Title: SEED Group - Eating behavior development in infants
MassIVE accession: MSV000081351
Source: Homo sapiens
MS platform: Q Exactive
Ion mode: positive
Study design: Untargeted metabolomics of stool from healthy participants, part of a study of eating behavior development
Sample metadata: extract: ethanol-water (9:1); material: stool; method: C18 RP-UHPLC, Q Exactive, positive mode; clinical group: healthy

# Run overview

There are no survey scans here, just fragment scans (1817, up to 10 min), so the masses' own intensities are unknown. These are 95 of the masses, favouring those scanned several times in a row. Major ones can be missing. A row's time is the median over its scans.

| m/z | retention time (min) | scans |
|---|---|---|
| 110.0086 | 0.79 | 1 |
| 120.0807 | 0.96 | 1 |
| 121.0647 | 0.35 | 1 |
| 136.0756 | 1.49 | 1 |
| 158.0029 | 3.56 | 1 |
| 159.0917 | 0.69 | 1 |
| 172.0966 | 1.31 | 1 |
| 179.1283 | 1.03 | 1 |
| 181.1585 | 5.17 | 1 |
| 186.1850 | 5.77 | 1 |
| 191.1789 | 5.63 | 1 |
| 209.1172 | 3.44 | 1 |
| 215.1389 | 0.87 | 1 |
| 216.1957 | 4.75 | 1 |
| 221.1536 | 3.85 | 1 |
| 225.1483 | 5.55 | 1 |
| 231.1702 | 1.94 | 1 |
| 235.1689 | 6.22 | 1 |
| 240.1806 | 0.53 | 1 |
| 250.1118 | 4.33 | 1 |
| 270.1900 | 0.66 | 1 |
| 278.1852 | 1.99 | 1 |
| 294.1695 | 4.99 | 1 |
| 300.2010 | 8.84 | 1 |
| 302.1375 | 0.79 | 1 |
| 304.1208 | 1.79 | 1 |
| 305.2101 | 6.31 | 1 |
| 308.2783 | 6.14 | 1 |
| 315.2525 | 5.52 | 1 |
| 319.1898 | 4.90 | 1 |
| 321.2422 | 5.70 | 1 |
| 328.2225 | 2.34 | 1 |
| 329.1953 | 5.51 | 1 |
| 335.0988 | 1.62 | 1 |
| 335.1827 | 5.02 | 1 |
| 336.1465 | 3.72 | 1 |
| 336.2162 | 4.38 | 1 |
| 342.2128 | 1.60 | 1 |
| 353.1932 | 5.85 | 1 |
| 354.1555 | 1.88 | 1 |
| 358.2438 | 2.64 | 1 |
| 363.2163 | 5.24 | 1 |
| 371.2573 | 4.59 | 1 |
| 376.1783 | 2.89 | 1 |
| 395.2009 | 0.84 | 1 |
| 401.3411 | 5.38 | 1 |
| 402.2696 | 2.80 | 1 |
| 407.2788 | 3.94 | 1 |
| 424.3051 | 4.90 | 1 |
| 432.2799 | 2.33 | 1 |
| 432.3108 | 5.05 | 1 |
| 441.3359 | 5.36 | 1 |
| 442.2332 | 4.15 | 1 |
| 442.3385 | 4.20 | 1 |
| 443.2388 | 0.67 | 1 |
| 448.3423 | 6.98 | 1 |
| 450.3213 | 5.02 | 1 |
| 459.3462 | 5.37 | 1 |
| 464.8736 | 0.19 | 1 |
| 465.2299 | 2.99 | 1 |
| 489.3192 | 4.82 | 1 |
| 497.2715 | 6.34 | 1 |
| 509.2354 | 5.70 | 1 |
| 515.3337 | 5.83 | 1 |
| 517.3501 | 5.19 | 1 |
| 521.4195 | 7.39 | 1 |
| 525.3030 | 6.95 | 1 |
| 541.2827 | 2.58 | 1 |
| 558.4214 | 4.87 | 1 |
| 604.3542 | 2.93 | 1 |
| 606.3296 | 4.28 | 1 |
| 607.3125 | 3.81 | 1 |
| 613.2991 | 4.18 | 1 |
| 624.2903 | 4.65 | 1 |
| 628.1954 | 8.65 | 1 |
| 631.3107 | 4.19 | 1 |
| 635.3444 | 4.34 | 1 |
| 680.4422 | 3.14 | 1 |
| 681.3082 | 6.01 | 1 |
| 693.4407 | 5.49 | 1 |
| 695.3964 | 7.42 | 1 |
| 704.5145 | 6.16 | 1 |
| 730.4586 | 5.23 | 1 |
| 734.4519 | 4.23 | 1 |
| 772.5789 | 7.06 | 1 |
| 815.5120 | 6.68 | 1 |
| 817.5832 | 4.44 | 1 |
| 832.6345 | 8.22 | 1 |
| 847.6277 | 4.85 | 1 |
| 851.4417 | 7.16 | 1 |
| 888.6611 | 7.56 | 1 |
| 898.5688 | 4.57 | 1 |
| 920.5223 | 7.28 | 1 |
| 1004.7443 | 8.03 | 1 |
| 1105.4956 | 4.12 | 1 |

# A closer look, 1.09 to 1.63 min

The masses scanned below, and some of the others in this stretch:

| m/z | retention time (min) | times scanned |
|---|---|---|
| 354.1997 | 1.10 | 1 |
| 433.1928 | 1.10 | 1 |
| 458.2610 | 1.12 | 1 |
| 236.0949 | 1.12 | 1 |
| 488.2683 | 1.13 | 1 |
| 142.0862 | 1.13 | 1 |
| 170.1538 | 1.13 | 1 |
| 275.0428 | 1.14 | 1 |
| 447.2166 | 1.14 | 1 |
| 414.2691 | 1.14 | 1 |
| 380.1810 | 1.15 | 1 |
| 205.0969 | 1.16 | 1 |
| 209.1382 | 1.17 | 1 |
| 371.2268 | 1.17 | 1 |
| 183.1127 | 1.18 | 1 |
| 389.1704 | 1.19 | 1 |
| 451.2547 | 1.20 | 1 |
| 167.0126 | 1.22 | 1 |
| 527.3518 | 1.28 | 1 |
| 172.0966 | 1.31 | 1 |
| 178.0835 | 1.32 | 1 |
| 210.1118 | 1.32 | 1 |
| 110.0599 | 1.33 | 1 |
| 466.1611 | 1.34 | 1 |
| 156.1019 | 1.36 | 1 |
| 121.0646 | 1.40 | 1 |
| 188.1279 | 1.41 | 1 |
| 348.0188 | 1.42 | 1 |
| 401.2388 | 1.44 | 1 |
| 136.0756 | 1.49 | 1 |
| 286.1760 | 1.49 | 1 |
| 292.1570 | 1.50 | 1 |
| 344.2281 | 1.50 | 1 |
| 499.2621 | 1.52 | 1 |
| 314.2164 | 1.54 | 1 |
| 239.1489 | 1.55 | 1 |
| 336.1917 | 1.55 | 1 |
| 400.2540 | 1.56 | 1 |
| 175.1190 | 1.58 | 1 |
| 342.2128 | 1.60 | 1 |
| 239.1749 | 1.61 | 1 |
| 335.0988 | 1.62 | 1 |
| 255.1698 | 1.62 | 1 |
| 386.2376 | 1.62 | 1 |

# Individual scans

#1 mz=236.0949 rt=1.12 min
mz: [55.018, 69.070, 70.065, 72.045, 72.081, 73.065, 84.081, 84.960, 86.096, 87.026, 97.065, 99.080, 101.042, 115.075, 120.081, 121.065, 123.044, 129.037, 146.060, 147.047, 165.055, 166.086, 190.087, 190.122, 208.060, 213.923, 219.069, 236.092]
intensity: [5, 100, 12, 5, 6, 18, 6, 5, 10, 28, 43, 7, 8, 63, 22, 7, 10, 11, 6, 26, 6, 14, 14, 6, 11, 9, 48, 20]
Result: Ion C9H18NO4S+, likely [M+H]+ of C9H17NO4S; structure open. Likely class: Carboxylic acids and derivatives.
Annotated peaks:
  219.069 = C9H15O4S+
  166.086 = C9H12NO2+
  147.047 = C6H11O2S+
  146.060 = C9H8NO+
  129.037 = C6H9OS+
  123.044 = C7H7O2+
  121.065 = C8H9O+
  120.081 = C8H10N+
  115.075 = C6H11O2+
  101.042 = C5H9S+
  99.080 = C6H11O+
  97.065 = C6H9O+
  87.026 = C4H7S+
  86.096 = C5H12N+
  84.081 = C5H10N+
  73.065 = C4H9O+
  72.081 = C4H10N+
  72.045 = C3H6NO+
  70.065 = C4H8N+
  69.070 = C5H9+
  55.018 = C3H3O+
Chance of each structure for C9H17NO4S [M+H]+:
  6-(2-amino-2-carboxyethyl)sulfanylhexanoic acid, NC(CSCCCCCC(=O)O)C(=O)O (0.41)
  CCCC(CC(=O)O)SCC(N)C(=O)O (in silico) (0.03)
  not listed (0.56)

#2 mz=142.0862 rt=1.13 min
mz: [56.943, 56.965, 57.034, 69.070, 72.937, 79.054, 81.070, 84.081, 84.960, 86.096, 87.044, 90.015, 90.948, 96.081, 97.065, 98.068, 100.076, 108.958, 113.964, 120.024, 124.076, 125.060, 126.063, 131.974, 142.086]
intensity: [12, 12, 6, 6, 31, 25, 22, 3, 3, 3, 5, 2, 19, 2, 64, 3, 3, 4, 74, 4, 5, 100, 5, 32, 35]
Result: Composition C7H12NO2+; not identified further.
Annotated peaks:
  142.086 = precursor
  125.060 = C7H9O2+
  124.076 = C7H10NO+
  97.065 = C6H9O+
  87.044 = C4H7O2+
  81.070 = C6H9+
  79.054 = C6H7+
  69.070 = C5H9+
  57.034 = C3H5O+

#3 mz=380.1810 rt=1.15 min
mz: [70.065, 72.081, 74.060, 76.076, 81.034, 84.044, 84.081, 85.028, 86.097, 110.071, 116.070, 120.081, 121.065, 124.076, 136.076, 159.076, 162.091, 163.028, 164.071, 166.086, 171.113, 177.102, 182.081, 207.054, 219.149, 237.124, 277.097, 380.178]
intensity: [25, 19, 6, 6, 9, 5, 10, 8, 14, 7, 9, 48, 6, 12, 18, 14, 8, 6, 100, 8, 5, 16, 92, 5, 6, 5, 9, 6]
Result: Composition C18H26N3O6+; not identified further.
Annotated peaks:
  380.178 = precursor
  277.097 = C17H13N2O2+
  237.124 = C12H17N2O3+
  219.149 = C13H19N2O+
  182.081 = C9H12NO3+
  177.102 = C10H13N2O+
  171.113 = C8H15N2O2+
  166.086 = C9H12NO2+
  164.071 = C9H10NO2+
  162.091 = C10H12NO+
  159.076 = C6H11N2O3+
  136.076 = C8H10NO+
  124.076 = C7H10NO+
  121.065 = C8H9O+
  120.081 = C8H10N+
  116.070 = C5H10NO2+
  110.071 = C5H8N3+
  86.097 = C5H12N+
  85.028 = C4H5O2+
  84.081 = C5H10N+
  84.044 = C4H6NO+
  81.034 = C5H5O+
  76.076 = C3H10NO+
  74.060 = C3H8NO+
  72.081 = C4H10N+
  70.065 = C4H8N+

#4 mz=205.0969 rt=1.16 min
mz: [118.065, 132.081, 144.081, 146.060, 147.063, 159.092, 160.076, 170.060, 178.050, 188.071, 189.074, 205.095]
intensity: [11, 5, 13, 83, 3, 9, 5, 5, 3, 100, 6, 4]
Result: Neutral formula C11H12N2O2 ([M+H]+); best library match Tryptophan, SMILES NC(Cc1c[nH]c2ccccc12)C(=O)O. The isomer O=C(O)CNCc1c[nH]c2ccccc12 fits about as well.
Annotated peaks:
  205.095 = precursor
  188.071 = C11H10NO2+
  170.060 = C11H8NO+
  160.076 = C10H10NO+
  159.092 = C10H11N2+
  146.060 = C9H8NO+
  144.081 = C10H10N+
  132.081 = C9H10N+
  118.065 = C8H8N+

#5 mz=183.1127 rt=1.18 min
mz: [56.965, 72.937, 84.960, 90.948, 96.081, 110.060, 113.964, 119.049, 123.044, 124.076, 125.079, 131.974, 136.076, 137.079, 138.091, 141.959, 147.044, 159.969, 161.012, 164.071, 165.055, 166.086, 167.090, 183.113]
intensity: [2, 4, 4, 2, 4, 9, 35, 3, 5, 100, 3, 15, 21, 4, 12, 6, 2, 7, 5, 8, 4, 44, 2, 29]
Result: Composition C9H15N2O2+; not identified further. Another ion of the same compound would help confirm this.
Annotated peaks:
  183.113 = precursor
  166.086 = C9H12NO2+
  138.091 = C8H12NO+
  136.076 = C8H10NO+
  124.076 = C7H10NO+
  123.044 = C7H7O2+
  110.060 = C6H8NO+

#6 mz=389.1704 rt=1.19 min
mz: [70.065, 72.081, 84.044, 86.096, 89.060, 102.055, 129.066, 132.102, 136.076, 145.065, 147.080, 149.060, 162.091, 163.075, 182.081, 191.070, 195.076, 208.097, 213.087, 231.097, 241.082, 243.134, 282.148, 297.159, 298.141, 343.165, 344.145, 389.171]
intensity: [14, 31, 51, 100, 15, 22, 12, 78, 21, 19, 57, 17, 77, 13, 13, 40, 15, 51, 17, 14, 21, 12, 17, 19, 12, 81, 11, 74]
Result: Ion C20H25N2O6+, likely [M+H]+ of C20H24N2O6; structure open.
Annotated peaks:
  389.171 = precursor
  343.165 = C19H23N2O4+
  298.141 = C15H22O6+•
  297.159 = C18H21N2O2+
  282.148 = C18H20NO2+
  243.134 = C11H19N2O4+
  241.082 = C10H13N2O5+
  231.097 = C9H15N2O5+
  213.087 = C9H13N2O4+
  208.097 = C11H14NO3+
  195.076 = C9H11N2O3+
  191.070 = C11H11O3+
  182.081 = C9H12NO3+
  163.075 = C10H11O2+
  162.091 = C10H12NO+
  149.060 = C9H9O2+
  147.080 = C10H11O+
  145.065 = C10H9O+
  136.076 = C8H10NO+
  132.102 = C6H14NO2+
  129.066 = C5H9N2O2+
  102.055 = C4H8NO2+
  89.060 = C4H9O2+
  86.096 = C5H12N+
  84.044 = C4H6NO+
  72.081 = C4H10N+
  70.065 = C4H8N+

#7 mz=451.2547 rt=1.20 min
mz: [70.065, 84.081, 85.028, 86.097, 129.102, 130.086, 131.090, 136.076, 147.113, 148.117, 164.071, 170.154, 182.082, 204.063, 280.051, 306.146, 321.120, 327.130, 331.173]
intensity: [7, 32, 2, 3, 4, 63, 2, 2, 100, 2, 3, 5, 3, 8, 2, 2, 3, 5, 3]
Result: Best ion formula, uncertain: C22H35N4O6+.
Annotated peaks:
  327.130 = C13H19N4O6+
  170.154 = C10H20NO+
  147.113 = C6H15N2O2+
  130.086 = C6H12NO2+
  84.081 = C5H10N+
  70.065 = C4H8N+

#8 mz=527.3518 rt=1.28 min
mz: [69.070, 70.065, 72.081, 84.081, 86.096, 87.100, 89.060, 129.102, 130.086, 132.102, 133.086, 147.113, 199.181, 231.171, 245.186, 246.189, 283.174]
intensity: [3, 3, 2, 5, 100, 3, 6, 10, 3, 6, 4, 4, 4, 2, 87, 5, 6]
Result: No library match. Formula candidates: C28H51N2O5S+ 0.20. By mass alone: 132.102 C6H14NO2+, 129.102 C6H13N2O+, 89.060 C4H9O2+, 86.096 C5H12N+.

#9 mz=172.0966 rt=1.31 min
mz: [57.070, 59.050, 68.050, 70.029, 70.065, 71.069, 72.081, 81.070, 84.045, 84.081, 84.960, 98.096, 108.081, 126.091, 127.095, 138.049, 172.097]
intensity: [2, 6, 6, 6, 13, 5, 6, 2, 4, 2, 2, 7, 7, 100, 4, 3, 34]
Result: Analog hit: 1-Methylpiperidine-2-carboxylic acid | CN1CCCCC1C(=O)O | [M+H]+ | delta +27.9949 | +CO. (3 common, 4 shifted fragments) Likely C8H13NO3, observed as [M+H]+. Treat the relationship as a lead only.
Annotated peaks:
  172.097 = precursor
  126.091 = C7H12NO+
  98.096 = C6H12N+
  84.045 = C4H6NO+
  70.065 = C4H8N+
  70.029 = C3H4NO+
  68.050 = C4H6N+

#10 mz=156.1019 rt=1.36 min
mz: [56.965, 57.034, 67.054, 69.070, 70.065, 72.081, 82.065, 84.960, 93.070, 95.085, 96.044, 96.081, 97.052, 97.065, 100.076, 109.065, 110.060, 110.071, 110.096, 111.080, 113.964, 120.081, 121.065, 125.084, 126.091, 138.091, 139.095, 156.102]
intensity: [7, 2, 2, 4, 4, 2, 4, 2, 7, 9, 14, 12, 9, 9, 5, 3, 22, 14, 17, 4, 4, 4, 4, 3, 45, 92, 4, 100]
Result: Ion C8H14NO2+, likely [M+H]+ of C8H13NO2; structure open.
Annotated peaks:
  156.102 = precursor
  138.091 = C8H12NO+
  126.091 = C7H12NO+
  121.065 = C8H9O+
  111.080 = C7H11O+
  110.096 = C7H12N+
  110.060 = C6H8NO+
  100.076 = C5H10NO+
  97.065 = C6H9O+
  96.081 = C6H10N+
  96.044 = C5H6NO+
  95.085 = C7H11+
  93.070 = C7H9+
  82.065 = C5H8N+
  70.065 = C4H8N+
  69.070 = C5H9+

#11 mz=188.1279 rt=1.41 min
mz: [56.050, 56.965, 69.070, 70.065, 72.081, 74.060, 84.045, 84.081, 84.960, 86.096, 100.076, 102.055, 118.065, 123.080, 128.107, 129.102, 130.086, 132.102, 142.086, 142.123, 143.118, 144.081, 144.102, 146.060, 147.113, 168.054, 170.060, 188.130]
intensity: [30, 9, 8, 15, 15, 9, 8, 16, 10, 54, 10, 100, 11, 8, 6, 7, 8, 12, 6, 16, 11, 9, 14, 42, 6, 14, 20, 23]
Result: Ion C9H18NO3+, likely [M+H]+ of C9H17NO3; structure open.
Annotated peaks:
  188.130 = precursor
  144.102 = C7H14NO2+
  142.123 = C8H16NO+
  142.086 = C7H12NO2+
  132.102 = C6H14NO2+
  130.086 = C6H12NO2+
  128.107 = C7H14NO+
  123.080 = C8H11O+
  118.065 = C8H8N+
  102.055 = C4H8NO2+
  100.076 = C5H10NO+
  86.096 = C5H12N+
  84.081 = C5H10N+
  84.045 = C4H6NO+
  74.060 = C3H8NO+
  72.081 = C4H10N+
  70.065 = C4H8N+
  69.070 = C5H9+
  56.050 = C3H6N+

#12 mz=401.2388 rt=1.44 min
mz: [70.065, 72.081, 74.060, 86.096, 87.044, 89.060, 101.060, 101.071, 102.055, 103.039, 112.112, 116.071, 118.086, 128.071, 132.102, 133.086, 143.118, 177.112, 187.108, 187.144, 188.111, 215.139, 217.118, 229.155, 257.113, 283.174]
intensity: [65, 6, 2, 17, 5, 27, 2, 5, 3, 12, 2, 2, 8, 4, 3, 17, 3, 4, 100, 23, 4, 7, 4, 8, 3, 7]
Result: Ion C18H33N4O6+, likely [M+H]+ of C18H32N4O6; structure open.
Annotated peaks:
  229.155 = C11H21N2O3+
  217.118 = C9H17N2O4+
  215.139 = C10H19N2O3+
  187.144 = C9H19N2O2+
  187.108 = C8H15N2O3+
  133.086 = C6H13O3+
  128.071 = C6H10NO2+
  118.086 = C5H12NO2+
  103.039 = C4H7O3+
  101.071 = C4H9N2O+
  89.060 = C4H9O2+
  87.044 = C4H7O2+
  86.096 = C5H12N+
  72.081 = C4H10N+
  70.065 = C4H8N+

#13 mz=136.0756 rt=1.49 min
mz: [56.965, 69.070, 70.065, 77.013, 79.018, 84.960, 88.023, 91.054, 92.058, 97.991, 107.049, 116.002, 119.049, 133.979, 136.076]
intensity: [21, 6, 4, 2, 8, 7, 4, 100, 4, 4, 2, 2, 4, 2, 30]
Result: Composition C8H10NO+; not identified further. Likely class: Benzene and substituted derivatives.
Annotated peaks:
  136.076 = precursor
  91.054 = C7H7+
  79.018 = C5H3O+
  69.070 = C5H9+

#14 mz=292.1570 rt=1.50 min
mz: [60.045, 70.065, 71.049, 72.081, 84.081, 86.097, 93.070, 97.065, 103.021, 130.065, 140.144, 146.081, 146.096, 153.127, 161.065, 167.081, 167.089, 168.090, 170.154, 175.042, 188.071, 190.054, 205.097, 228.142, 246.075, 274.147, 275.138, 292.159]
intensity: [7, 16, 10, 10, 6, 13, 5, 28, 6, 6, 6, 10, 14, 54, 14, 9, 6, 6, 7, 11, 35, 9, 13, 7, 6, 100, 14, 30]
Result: Ion C13H26NO4S+, likely [M+H]+ of C13H25NO4S; structure open.
Annotated peaks:
  292.159 = precursor
  274.147 = C13H24NO3S+
  228.142 = C12H22NOS+
  190.054 = C7H12NO3S+
  175.042 = C7H11O3S+
  170.154 = C10H20NO+
  167.089 = C10H15S+
  153.127 = C10H17O+
  146.096 = C10H12N+
  146.081 = C6H12NO3+
  140.144 = C9H18N+
  130.065 = C9H8N+
  103.021 = C4H7OS+
  97.065 = C6H9O+
  93.070 = C7H9+
  86.097 = C5H12N+
  84.081 = C5H10N+
  72.081 = C4H10N+
  71.049 = C4H7O+
  70.065 = C4H8N+
  60.045 = C2H6NO+

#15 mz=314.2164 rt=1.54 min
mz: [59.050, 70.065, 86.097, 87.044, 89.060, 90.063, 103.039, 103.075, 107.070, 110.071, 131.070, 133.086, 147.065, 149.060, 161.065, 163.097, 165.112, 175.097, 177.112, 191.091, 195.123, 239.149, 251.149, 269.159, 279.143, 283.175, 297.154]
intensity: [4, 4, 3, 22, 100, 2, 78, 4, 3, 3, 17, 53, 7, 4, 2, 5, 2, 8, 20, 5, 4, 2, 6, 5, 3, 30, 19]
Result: Best ion formula, uncertain: C13H32NO7+.
Annotated peaks:
  283.175 = C12H27O7+
  269.159 = C11H25O7+
  251.149 = C11H23O6+
  163.097 = C7H15O4+
  149.060 = C9H9O2+
  147.065 = C6H11O4+
  133.086 = C6H13O3+
  131.070 = C6H11O3+
  103.075 = C5H11O2+
  103.039 = C4H7O3+
  89.060 = C4H9O2+
  87.044 = C4H7O2+

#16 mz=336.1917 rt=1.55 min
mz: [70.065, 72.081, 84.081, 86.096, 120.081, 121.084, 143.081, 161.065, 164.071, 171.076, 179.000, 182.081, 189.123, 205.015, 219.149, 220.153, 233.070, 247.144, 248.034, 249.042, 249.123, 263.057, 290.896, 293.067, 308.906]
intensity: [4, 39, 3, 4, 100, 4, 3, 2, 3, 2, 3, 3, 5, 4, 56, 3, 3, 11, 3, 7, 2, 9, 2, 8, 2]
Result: Ion C17H26N3O4+, likely [M+H]+ of C17H25N3O4; structure open.
Annotated peaks:
  247.144 = C14H19N2O2+
  219.149 = C13H19N2O+
  189.123 = C8H17N2O3+
  120.081 = C8H10N+
  86.096 = C5H12N+
  72.081 = C4H10N+
  70.065 = C4H8N+
Chance of each structure for C17H25N3O4 [M+H]+:
  Phe-Val-Ala, CC(NC(=O)C(NC(=O)C(N)Cc1ccccc1)C(C)C)C(=O)O (0.45)
  Phe-Ala-Val, CC(NC(=O)C(N)Cc1ccccc1)C(=O)NC(C(=O)O)C(C)C (0.08)
  not listed (0.47)

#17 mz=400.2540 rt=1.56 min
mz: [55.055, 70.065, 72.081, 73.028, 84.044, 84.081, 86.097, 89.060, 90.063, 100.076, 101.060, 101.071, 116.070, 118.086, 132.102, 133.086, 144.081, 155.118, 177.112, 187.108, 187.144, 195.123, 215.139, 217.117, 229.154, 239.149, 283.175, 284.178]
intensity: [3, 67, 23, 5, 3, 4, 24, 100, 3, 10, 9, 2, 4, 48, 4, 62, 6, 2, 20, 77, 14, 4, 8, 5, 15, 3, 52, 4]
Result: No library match. No confident formula. By mass alone: 144.081 C10H10N+, 133.086 C6H13O3+, 118.086 C5H12NO2+, 101.060 C5H9O2+, 100.076 C5H10NO+, 89.060 C4H9O2+, 86.097 C5H12N+, 72.081 C4H10N+, 70.065 C4H8N+.

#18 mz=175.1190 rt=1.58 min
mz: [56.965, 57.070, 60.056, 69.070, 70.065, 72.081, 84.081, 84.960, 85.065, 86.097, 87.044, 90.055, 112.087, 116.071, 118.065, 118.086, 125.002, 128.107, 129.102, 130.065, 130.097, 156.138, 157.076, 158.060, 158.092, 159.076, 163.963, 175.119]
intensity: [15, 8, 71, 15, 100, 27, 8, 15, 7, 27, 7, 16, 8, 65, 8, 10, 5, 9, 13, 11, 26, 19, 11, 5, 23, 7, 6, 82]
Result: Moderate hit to Arginine, N=C(N)NCCCC(N)C(=O)O; C6H14N4O2 as [M+H]+. The formula is firmer than the structure. Compound class: Carboxylic acids and derivatives.
Annotated peaks:
  175.119 = precursor
  158.092 = C6H12N3O2+
  130.097 = C5H12N3O+
  116.071 = C5H10NO2+
  112.087 = C5H10N3+
  72.081 = C4H10N+
  70.065 = C4H8N+

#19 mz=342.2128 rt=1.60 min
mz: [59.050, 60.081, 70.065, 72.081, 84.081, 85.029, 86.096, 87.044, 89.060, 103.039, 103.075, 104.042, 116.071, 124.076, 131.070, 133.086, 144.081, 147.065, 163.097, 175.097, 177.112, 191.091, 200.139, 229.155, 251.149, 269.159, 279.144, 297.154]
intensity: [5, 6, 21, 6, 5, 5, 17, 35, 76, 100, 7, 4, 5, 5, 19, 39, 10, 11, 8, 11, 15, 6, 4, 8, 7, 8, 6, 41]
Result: Composition C14H32NO8+; not identified further.
Annotated peaks:
  297.154 = C12H25O8+
  279.144 = C12H23O7+
  269.159 = C11H25O7+
  251.149 = C11H23O6+
  177.112 = C8H17O4+
  175.097 = C8H15O4+
  163.097 = C7H15O4+
  147.065 = C6H11O4+
  133.086 = C6H13O3+
  131.070 = C6H11O3+
  103.075 = C5H11O2+
  103.039 = C4H7O3+
  89.060 = C4H9O2+
  87.044 = C4H7O2+
  85.029 = C4H5O2+
  59.050 = C3H7O+

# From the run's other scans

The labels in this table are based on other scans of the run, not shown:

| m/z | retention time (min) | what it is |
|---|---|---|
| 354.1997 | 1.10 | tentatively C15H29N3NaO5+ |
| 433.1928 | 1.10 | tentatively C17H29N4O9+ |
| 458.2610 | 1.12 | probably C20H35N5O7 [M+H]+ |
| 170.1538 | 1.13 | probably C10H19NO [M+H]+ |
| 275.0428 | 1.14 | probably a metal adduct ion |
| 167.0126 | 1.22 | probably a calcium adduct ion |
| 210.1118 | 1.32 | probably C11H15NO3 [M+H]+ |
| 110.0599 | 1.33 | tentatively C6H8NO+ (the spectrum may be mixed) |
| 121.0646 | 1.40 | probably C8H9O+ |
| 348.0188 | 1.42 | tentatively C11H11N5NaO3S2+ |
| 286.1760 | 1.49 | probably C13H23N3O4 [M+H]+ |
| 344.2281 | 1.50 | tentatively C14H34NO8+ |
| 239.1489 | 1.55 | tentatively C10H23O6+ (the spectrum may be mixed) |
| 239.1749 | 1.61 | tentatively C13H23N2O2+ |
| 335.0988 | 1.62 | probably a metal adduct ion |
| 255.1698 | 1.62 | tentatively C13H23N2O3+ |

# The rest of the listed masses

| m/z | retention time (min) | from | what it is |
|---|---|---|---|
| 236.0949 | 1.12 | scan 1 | probably C9H17NO4S [M+H]+ |
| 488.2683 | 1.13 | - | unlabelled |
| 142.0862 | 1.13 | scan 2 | C7H12NO2+ |
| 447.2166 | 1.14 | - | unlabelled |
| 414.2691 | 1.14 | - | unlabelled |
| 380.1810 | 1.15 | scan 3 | C18H26N3O6+ |
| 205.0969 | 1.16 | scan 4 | putatively Tryptophan or an isomer, C11H12N2O2 [M+H]+ |
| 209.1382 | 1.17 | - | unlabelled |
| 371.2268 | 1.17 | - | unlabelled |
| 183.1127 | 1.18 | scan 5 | probably C9H15N2O2+ |
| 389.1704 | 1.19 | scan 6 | probably C20H24N2O6 [M+H]+ |
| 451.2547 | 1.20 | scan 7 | tentatively C22H35N4O6+ |
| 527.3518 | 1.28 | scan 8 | unlabelled |
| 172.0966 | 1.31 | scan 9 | probably C8H13NO3 [M+H]+ |
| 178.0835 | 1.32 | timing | probably [M+Na]+ of the molecule that gives 156.1019 (C8H13NO2) |
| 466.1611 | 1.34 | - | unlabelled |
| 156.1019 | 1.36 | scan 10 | probably C8H13NO2 [M+H]+ |
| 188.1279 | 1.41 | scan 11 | probably C9H17NO3 [M+H]+ |
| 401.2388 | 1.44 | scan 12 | probably C18H32N4O6 [M+H]+ |
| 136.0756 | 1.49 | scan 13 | C8H10NO+ |
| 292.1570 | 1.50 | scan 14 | probably C13H25NO4S [M+H]+ |
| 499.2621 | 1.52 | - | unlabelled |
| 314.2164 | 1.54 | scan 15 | tentatively C13H32NO7+ |
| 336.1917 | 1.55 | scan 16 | probably C17H25N3O4 [M+H]+ |
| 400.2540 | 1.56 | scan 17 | unlabelled |
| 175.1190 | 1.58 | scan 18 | tentatively Arginine or an isomer, C6H14N4O2 [M+H]+ |
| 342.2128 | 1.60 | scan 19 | C14H32NO8+ |
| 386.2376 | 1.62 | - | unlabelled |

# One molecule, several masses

- At 1.36 min, 2 masses probably come from one molecule, C8H13NO2: 156.1019 [M+H]+ and 178.0835 [M+Na]+.